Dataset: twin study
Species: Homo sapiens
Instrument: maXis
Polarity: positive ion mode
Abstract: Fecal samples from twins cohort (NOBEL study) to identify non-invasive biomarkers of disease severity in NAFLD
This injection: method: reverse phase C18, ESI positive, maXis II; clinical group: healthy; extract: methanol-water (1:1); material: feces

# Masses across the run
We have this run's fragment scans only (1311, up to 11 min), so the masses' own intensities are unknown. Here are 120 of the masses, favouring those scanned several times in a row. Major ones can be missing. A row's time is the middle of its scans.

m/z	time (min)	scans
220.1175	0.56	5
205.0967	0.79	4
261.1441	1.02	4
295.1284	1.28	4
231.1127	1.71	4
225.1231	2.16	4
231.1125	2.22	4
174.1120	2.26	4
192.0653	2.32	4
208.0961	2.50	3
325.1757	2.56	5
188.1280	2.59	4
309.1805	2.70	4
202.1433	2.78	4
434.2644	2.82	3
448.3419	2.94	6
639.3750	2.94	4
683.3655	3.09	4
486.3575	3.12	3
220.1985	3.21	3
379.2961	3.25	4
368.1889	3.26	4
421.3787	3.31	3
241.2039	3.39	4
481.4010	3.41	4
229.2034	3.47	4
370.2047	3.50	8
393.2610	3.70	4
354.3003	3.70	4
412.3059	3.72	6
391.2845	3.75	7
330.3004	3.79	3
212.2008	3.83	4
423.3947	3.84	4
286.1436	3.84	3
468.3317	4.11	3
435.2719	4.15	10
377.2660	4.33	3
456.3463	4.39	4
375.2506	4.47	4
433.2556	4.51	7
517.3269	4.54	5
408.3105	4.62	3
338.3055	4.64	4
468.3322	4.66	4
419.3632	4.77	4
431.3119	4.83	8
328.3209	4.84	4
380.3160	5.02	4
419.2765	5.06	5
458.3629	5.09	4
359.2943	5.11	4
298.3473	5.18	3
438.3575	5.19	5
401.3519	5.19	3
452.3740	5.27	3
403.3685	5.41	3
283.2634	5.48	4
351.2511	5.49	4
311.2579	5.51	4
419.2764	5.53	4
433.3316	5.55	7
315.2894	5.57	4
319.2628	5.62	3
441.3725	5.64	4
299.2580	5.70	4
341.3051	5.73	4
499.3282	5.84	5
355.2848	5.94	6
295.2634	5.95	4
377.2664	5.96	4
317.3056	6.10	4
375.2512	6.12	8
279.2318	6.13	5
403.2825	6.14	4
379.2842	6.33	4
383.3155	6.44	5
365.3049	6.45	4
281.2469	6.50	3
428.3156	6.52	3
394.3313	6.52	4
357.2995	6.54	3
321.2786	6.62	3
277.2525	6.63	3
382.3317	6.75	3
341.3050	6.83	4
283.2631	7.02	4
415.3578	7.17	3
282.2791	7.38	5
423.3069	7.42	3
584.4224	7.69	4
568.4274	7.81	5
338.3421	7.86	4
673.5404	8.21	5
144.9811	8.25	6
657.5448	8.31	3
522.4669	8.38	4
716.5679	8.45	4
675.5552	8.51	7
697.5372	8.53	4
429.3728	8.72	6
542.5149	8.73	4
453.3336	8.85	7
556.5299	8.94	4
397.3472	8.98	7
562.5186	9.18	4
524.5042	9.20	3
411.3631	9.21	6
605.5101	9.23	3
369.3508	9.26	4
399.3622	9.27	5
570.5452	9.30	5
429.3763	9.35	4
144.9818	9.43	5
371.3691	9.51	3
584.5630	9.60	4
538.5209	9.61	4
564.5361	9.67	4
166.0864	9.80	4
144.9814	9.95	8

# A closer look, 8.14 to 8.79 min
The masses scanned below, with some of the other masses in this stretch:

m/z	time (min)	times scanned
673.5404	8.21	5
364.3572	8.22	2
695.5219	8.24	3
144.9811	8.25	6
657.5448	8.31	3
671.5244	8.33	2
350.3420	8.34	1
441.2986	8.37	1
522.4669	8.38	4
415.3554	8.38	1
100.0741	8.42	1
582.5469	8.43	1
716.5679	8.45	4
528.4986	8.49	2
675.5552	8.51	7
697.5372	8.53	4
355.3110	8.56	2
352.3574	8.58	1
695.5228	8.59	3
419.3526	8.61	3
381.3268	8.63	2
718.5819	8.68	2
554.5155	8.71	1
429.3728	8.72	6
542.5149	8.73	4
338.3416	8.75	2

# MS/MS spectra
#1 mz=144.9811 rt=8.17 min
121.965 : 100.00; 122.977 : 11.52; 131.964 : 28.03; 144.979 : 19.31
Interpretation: Reads as inorganic or metal-containing ion.

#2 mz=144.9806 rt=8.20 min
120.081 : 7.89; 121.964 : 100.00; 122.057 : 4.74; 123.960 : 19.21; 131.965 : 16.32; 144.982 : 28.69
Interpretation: Reads as inorganic or metal-containing ion.

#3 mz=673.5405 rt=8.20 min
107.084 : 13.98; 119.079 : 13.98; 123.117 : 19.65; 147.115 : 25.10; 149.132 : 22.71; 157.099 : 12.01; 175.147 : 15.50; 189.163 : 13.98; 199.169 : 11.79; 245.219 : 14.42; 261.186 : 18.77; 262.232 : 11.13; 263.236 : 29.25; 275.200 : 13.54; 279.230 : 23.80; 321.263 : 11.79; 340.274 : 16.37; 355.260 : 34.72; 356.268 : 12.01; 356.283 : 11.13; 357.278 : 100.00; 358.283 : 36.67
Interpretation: [M+H]+ of C42H72O6; probably CCCCCCCCC=CCCCCCCCC(=O)OC1CCC2(C)C(C1)CC(O)C1C2CC(O)C2(C)C(C(C)CCC(=O)O)CCC12 or a near isomer.
Peak formulas, by exact mass:
107.084 = C8H11+
123.117 = C9H15+
149.132 = C11H17+
157.099 = C12H13+
175.147 = C13H19+
189.163 = C14H21+
199.169 = C12H23O2+
261.186 = C17H25O2+
263.236 = C18H31O+
275.200 = C18H27O2+
279.230 = C18H31O2+
321.263 = C17H37O5+
340.274 = C24H36O+•
355.260 = C24H35O2+
356.268 = C24H36O2+•
357.278 = C24H37O2+

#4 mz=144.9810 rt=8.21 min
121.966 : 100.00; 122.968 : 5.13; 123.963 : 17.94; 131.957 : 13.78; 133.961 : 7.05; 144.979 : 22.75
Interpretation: Reads as inorganic or metal-containing ion.

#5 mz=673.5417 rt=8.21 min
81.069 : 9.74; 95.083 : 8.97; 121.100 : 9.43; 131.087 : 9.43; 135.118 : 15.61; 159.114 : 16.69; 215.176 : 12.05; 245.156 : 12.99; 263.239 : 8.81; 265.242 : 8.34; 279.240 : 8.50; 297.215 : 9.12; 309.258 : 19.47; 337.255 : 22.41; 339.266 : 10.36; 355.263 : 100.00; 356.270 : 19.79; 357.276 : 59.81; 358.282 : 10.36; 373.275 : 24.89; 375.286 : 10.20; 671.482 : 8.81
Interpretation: Tentatively CCCCCCCCC=CCCCCCCCC(=O)OC1CCC2(C)C(C1)CC(O)C1C2CC(O)C2(C)C(C(C)CCC(=O)O)CCC12 or a related isomer (C42H72O6, [M+H]+). Class: Steroids and steroid derivatives.
Peak formulas, by exact mass:
81.069 = C6H9+
121.100 = C9H13+
309.258 = C23H33+
337.255 = C17H37O6+
339.266 = C24H35O+
355.263 = C24H35O2+
356.270 = C24H36O2+•
357.276 = C24H37O2+
358.282 = C24H38O2+•
375.286 = C24H39O3+

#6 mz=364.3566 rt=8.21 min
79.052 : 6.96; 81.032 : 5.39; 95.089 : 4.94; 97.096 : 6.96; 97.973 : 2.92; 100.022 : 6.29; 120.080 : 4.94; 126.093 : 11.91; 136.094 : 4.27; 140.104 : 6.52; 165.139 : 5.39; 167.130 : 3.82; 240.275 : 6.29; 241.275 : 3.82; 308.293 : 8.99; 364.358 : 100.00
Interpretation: Mass differences fit C4H8 to 308.293. Low-mass fragments fit 120.080 C8H10N+. Possible markers: 120.080 (phenylalanine immonium).

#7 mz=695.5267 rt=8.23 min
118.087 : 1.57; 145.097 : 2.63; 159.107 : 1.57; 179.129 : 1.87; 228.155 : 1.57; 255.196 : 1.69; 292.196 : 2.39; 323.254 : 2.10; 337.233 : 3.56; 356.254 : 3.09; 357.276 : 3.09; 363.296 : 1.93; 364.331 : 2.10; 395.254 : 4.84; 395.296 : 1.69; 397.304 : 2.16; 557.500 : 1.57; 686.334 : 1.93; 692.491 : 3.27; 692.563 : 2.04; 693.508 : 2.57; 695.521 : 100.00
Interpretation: Appears at about the same time as scan 3, and the two masses fit one molecule, C42H72O6, as [M+H]+ there and [M+Na]+ here. That would make the ion C42H72NaO6+.

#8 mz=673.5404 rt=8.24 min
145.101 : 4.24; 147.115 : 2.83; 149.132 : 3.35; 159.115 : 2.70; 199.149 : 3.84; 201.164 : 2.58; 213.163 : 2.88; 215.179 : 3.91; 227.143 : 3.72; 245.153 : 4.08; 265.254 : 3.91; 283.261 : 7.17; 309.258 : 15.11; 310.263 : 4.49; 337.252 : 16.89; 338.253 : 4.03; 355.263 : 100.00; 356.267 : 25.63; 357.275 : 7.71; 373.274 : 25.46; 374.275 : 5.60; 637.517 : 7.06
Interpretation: Level 3: related to *OC1CCC2(C)C(C1)CC(O)C1C2CC(O)C2(C)C(C(C)CCC(=O)O)CCC12 with * = one 12:1 acyl chain, with +C6H12 (+84.0939 Da). So [M+H]+ of C42H72O6. Probably C6H12 more (longer chain); the site is not known. The link is tentative.
Peak formulas, by exact mass:
145.101 = C11H13+
199.149 = C15H19+
201.164 = C15H21+
213.163 = C16H21+
215.179 = C16H23+
227.143 = C16H19O+
245.153 = C16H21O2+
309.258 = C23H33+
337.252 = C24H33O+
355.263 = C24H35O2+
357.275 = C24H37O2+
373.274 = C24H37O3+
637.517 = C42H69O4+ (loss of 2 H2O)

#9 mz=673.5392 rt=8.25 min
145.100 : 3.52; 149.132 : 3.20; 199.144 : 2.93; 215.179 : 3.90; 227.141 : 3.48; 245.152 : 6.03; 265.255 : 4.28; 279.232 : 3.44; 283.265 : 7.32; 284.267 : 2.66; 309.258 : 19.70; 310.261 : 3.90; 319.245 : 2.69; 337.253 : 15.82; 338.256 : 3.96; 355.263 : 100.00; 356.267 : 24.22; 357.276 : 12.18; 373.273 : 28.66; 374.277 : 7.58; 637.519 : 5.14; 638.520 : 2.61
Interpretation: Level 3: related to *OC1CCC2(C)C(C1)CC(O)C1C2CC(O)C2(C)C(C(C)CCC(=O)O)CCC12 with * = one 22:2 acyl chain, with -C4H6 (-54.0470 Da). Formula C42H72O6, [M+H]+. Treat the relationship as a lead only.
Peak formulas, by exact mass:
145.100 = C11H13+
149.132 = C11H17+
227.141 = C16H19O+
245.152 = C16H21O2+
319.245 = C17H35O5+
337.253 = C24H33O+
355.263 = C24H35O2+
373.273 = C24H37O3+
637.519 = C42H69O4+ (loss of 2 H2O)

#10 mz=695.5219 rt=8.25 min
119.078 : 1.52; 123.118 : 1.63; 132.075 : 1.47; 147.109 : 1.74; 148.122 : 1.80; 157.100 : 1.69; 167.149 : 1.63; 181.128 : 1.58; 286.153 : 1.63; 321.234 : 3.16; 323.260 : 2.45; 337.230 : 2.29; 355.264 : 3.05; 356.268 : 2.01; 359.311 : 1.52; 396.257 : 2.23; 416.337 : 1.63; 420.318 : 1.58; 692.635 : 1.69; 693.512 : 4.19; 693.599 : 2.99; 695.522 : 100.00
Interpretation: Appears at about the same time as scan 3, and the two masses fit one molecule, C42H72O6, as [M+H]+ there and [M+Na]+ here. That would make the ion C42H72NaO6+.

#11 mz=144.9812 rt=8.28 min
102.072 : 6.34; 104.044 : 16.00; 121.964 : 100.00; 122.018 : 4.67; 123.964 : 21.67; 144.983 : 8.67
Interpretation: Best ion formula, uncertain: C2H7ClO3P+. Much of the strong signal is not assigned to this ion.

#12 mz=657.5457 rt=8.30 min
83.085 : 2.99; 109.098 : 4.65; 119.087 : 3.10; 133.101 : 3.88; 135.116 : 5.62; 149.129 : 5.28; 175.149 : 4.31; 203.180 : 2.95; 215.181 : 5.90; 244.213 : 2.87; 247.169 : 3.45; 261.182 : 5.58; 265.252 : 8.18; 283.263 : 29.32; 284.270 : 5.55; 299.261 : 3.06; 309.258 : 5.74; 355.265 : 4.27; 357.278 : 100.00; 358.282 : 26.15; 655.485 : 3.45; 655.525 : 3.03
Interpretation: C42H73O5+; most likely C42H72O5 as [M+H]+. No structure assigned. Class: Steroids and steroid derivatives.
Peak formulas, by exact mass:
135.116 = C10H15+
261.182 = C17H25O2+
265.252 = C18H33O+
283.263 = C18H35O2+
309.258 = C23H33+
357.278 = C24H37O2+

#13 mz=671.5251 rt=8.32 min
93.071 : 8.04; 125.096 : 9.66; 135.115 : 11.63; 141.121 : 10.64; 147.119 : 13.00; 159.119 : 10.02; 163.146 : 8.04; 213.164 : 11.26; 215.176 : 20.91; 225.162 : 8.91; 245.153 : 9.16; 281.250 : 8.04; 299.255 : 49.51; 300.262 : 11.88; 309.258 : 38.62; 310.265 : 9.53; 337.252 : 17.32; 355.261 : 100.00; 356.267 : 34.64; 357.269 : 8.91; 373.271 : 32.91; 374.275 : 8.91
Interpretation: C42H71O6+; most likely C42H70O6 as [M+H]+. No structure assigned. Class: Steroids and steroid derivatives.
Peak formulas, by exact mass:
93.071 = C7H9+
125.096 = C8H13O+
135.115 = C10H15+
213.164 = C16H21+
225.162 = C17H21+
245.153 = C16H21O2+
299.255 = C18H35O3+
309.258 = C23H33+
337.252 = C24H33O+
355.261 = C24H35O2+
373.271 = C24H37O3+

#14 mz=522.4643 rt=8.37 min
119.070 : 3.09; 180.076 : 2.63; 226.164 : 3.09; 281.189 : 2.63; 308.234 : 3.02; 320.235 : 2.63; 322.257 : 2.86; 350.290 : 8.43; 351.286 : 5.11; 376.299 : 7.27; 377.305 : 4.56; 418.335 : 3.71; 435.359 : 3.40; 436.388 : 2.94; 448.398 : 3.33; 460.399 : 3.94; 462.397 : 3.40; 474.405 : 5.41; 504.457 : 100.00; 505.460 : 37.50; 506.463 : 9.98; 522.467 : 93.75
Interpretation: Best ion formula, uncertain: C36H60NO+. A better scan would help confirm this.
Peak formulas, by exact mass:
474.405 = C34H52N+
504.457 = C36H58N+ (loss of H2O)
522.467 = C36H60NO+ (precursor)

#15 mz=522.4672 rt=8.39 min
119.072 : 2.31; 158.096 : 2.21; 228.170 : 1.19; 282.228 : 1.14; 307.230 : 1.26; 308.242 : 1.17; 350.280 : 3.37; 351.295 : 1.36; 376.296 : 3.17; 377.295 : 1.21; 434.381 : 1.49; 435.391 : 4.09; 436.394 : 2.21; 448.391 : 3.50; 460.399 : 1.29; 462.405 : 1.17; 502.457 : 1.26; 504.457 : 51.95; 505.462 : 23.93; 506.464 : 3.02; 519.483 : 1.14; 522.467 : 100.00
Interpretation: Best ion formula, uncertain: C36H60NO+.
Peak formulas, by exact mass:
158.096 = C11H12N+
350.280 = C25H36N+ (loss of C11H24O)
436.394 = C31H50N+ (loss of C5H10O)
448.391 = C32H50N+ (loss of C4H10O)
504.457 = C36H58N+ (loss of H2O)
522.467 = C36H60NO+ (precursor)

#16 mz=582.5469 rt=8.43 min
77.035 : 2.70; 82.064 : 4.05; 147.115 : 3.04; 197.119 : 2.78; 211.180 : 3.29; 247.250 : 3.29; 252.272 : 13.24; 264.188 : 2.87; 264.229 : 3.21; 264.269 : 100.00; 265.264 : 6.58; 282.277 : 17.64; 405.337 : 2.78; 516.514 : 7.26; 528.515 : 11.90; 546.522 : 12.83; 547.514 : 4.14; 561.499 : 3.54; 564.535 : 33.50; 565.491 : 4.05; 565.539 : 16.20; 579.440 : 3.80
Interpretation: C36H72NO4+; most likely C36H71NO4 as [M+H]+. No structure assigned. Class: Sphingolipids.
Peak formulas, by exact mass:
82.064 = C5H8N+
264.269 = C18H34N+
282.277 = C18H36NO+
516.514 = C35H66NO+
528.515 = C36H66NO+ (loss of 3 H2O)
546.522 = C36H68NO2+ (loss of 2 H2O)
564.535 = C36H70NO3+ (loss of H2O)

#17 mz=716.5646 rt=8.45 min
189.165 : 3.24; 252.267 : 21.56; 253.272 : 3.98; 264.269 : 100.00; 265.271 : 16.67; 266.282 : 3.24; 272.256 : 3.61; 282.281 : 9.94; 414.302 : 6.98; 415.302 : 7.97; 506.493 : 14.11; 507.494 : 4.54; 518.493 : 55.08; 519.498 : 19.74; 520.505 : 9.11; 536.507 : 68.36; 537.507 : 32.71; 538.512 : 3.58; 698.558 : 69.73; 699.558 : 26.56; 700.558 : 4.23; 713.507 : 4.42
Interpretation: C40H78NO9+; most likely C40H77NO9 as [M+H]+. No structure assigned. Class: Sphingolipids.
Peak formulas, by exact mass:
252.267 = C17H34N+
264.269 = C18H34N+
415.302 = C23H43O6+
506.493 = C33H64NO2+
518.493 = C34H64NO2+ (loss of C6H14O7)
520.505 = C34H66NO2+ (loss of C6H12O7)
698.558 = C40H76NO8+ (loss of H2O)

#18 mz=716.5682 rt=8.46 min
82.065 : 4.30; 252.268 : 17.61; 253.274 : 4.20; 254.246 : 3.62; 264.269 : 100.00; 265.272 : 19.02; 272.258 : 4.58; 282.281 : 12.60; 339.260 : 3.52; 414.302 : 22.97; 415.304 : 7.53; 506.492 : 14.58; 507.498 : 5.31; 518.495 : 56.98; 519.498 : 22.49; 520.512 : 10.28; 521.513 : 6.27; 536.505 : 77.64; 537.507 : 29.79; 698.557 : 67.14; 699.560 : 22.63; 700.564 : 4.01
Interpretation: C40H78NO9+; most likely C40H77NO9 as [M+H]+. No structure assigned. Class: Sphingolipids.
Peak formulas, by exact mass:
82.065 = C5H8N+
252.268 = C17H34N+
264.269 = C18H34N+
272.258 = C16H34NO2+
506.492 = C33H64NO2+
518.495 = C34H64NO2+ (loss of C6H14O7)
536.505 = C34H66NO3+ (loss of C6H12O6)
698.557 = C40H76NO8+ (loss of H2O)

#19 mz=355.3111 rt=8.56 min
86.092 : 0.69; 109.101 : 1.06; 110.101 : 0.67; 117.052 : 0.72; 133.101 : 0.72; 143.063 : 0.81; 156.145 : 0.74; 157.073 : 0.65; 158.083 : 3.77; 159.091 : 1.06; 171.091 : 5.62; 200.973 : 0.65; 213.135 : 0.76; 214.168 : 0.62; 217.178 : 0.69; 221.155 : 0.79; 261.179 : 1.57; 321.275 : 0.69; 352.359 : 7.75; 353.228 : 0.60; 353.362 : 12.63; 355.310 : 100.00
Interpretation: Best ion formula, uncertain: C24H39N2+. A better scan would help confirm this.

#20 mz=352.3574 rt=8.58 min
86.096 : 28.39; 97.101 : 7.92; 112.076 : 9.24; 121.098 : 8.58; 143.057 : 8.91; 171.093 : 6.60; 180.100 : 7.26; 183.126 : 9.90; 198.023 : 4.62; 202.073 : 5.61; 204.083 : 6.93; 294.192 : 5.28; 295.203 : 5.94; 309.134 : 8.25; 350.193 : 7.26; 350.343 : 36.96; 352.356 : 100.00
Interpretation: Best ion formula, uncertain: C23H46NO+.

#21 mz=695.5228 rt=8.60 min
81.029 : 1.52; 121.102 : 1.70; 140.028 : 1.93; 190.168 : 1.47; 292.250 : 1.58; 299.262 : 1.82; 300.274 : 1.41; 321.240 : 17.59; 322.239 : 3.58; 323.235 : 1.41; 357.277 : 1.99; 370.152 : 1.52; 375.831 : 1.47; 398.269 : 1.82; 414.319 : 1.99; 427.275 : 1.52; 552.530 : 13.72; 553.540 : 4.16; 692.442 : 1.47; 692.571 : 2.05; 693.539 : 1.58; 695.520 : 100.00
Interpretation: Best ion formula, uncertain: C42H72NaO6+. This ion alone may not settle the call.

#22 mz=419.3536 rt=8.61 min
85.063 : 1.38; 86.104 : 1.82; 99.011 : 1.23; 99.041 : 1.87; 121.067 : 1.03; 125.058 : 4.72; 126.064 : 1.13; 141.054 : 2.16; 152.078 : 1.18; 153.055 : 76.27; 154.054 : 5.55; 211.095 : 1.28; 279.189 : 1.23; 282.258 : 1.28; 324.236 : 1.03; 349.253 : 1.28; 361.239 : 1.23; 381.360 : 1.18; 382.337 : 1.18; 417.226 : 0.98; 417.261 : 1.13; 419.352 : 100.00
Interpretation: Best ion formula, uncertain: C27H47O3+. A better scan would help confirm this.
Peak formulas, by exact mass:
125.058 = C7H9O2+
153.055 = C8H9O3+
419.352 = C27H47O3+ (precursor)

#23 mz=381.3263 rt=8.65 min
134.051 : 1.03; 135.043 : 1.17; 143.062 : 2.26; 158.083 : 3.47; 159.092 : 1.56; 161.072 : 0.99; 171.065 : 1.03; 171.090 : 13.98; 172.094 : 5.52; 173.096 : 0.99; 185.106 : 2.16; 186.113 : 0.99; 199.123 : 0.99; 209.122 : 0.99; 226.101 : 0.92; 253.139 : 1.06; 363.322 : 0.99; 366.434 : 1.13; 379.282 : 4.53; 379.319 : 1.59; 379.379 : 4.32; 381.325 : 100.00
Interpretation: Best ion formula, uncertain: C26H41N2+.
Possible structures (probability):
0.10 3-(nonadeca-1,10-dien-2-ylamino)benzonitrile, C=C(CCCCCCCC=CCCCCCCCC)Nc1cccc(C#N)c1 as [M+H]+
0.07 2-[(Z)-octadec-9-enyl]quinoxaline, CCCCCCCCC=CCCCCCCCCc1cnc2ccccc2n1 as [M+H]+
0.03 1-(2-hexyldecyl)-4-pyridin-4-ylpyridin-1-ium, CCCCCCCCC(CCCCCC)C[n+]1ccc(-c2ccncc2)cc1 as [M]+
0.80 other
Peak formulas, by exact mass:
158.083 = C10H10N2+•
159.092 = C10H11N2+
171.090 = C11H11N2+
185.106 = C12H13N2+ (loss of C14H28)
199.123 = C13H15N2+ (loss of C13H26)
381.325 = C26H41N2+ (precursor)

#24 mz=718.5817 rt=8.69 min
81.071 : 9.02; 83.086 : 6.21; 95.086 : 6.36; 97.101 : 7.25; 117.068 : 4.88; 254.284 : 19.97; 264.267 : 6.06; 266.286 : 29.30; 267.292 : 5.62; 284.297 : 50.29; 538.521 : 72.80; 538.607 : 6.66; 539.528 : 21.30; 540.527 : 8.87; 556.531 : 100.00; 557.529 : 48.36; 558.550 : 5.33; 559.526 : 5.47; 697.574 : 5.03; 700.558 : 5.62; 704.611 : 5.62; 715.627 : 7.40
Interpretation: A weak lead: HexCer 34:0;O3, C40H79NO9, [M+H]+.

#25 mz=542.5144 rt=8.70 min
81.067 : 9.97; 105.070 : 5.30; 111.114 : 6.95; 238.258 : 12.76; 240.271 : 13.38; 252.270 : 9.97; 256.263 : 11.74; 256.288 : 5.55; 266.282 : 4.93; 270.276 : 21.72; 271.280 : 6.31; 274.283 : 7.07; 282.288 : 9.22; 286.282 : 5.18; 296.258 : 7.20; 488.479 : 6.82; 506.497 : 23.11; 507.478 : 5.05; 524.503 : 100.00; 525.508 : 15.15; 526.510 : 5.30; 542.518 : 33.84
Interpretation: C33H68NO4+; most likely C33H67NO4 as [M+H]+. No structure assigned. Class: Sphingolipids.
Peak formulas, by exact mass:
105.070 = C8H9+
256.263 = C16H34NO+
266.282 = C18H36N+
270.276 = C17H36NO+
296.258 = C18H34NO2+
488.479 = C33H62NO+ (loss of 3 H2O)
507.478 = C33H63O3+ (loss of H2O + NH3)
524.503 = C33H66NO3+ (loss of H2O)
542.518 = C33H68NO4+ (precursor)

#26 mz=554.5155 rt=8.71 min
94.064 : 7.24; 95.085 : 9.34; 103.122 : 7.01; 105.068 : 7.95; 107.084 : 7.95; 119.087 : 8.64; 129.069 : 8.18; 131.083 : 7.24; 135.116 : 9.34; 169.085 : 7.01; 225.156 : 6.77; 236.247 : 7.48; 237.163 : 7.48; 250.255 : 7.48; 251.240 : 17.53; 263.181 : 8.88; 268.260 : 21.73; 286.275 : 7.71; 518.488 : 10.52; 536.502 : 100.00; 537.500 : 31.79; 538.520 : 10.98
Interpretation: Best ion formula, uncertain: C34H68NO4+.
Peak formulas, by exact mass:
94.064 = C6H8N+
95.085 = C7H11+
107.084 = C8H11+
129.069 = C10H9+
135.116 = C10H15+
169.085 = C9H13O3+
286.275 = C17H36NO2+
518.488 = C34H64NO2+ (loss of 2 H2O)
536.502 = C34H66NO3+ (loss of H2O)

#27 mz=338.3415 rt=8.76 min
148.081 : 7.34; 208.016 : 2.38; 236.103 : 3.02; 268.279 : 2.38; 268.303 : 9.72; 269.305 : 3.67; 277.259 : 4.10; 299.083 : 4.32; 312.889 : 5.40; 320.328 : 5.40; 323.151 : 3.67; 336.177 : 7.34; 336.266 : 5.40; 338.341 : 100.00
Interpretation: Best ion formula, uncertain: C22H44NO+. A better scan would help confirm this.

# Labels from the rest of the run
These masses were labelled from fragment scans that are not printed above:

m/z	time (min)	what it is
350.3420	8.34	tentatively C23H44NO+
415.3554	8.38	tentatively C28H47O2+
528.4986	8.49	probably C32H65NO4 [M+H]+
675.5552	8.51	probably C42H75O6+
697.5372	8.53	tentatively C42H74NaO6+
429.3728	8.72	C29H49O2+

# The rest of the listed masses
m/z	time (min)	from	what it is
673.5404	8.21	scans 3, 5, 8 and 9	likely CCCCCCCCC=CCCCCCCCC(=O)OC1CCC2(C)C(C1)CC(O)C1C2CC(O)C2(C)C(C(C)CCC(=O)O)CCC12 or an isomer, C42H72O6 [M+H]+
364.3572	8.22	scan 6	no label
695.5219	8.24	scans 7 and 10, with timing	probably [M+Na]+ of the molecule that gives 673.5404 (C42H72O6)
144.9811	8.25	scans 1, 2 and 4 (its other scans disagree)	probably an inorganic or metal-containing ion
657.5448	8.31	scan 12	probably C42H72O5 [M+H]+
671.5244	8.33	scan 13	probably C42H70O6 [M+H]+
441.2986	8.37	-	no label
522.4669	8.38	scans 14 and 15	tentatively C36H60NO+
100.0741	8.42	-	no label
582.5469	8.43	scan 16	probably C36H71NO4 [M+H]+
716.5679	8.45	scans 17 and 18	probably C40H77NO9 [M+H]+
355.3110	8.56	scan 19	tentatively C24H39N2+
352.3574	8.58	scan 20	tentatively C23H46NO+
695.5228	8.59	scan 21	tentatively C42H72NaO6+
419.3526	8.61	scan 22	tentatively C27H47O3+
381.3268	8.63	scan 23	tentatively C26H41N2+
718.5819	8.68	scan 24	tentatively HexCer 34:0;O3, C40H79NO9 [M+H]+
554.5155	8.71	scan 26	tentatively C34H68NO4+
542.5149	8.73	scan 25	probably C33H67NO4 [M+H]+
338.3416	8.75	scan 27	tentatively C22H44NO+

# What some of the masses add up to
- At 8.21 min, 2 masses probably come from one molecule, likely CCCCCCCCC=CCCCCCCCC(=O)OC1CCC2(C)C(C1)CC(O)C1C2CC(O)C2(C)C(C(C)CCC(=O)O)CCC12 or an isomer (C42H72O6): 673.5404 [M+H]+ and 695.5219 [M+Na]+.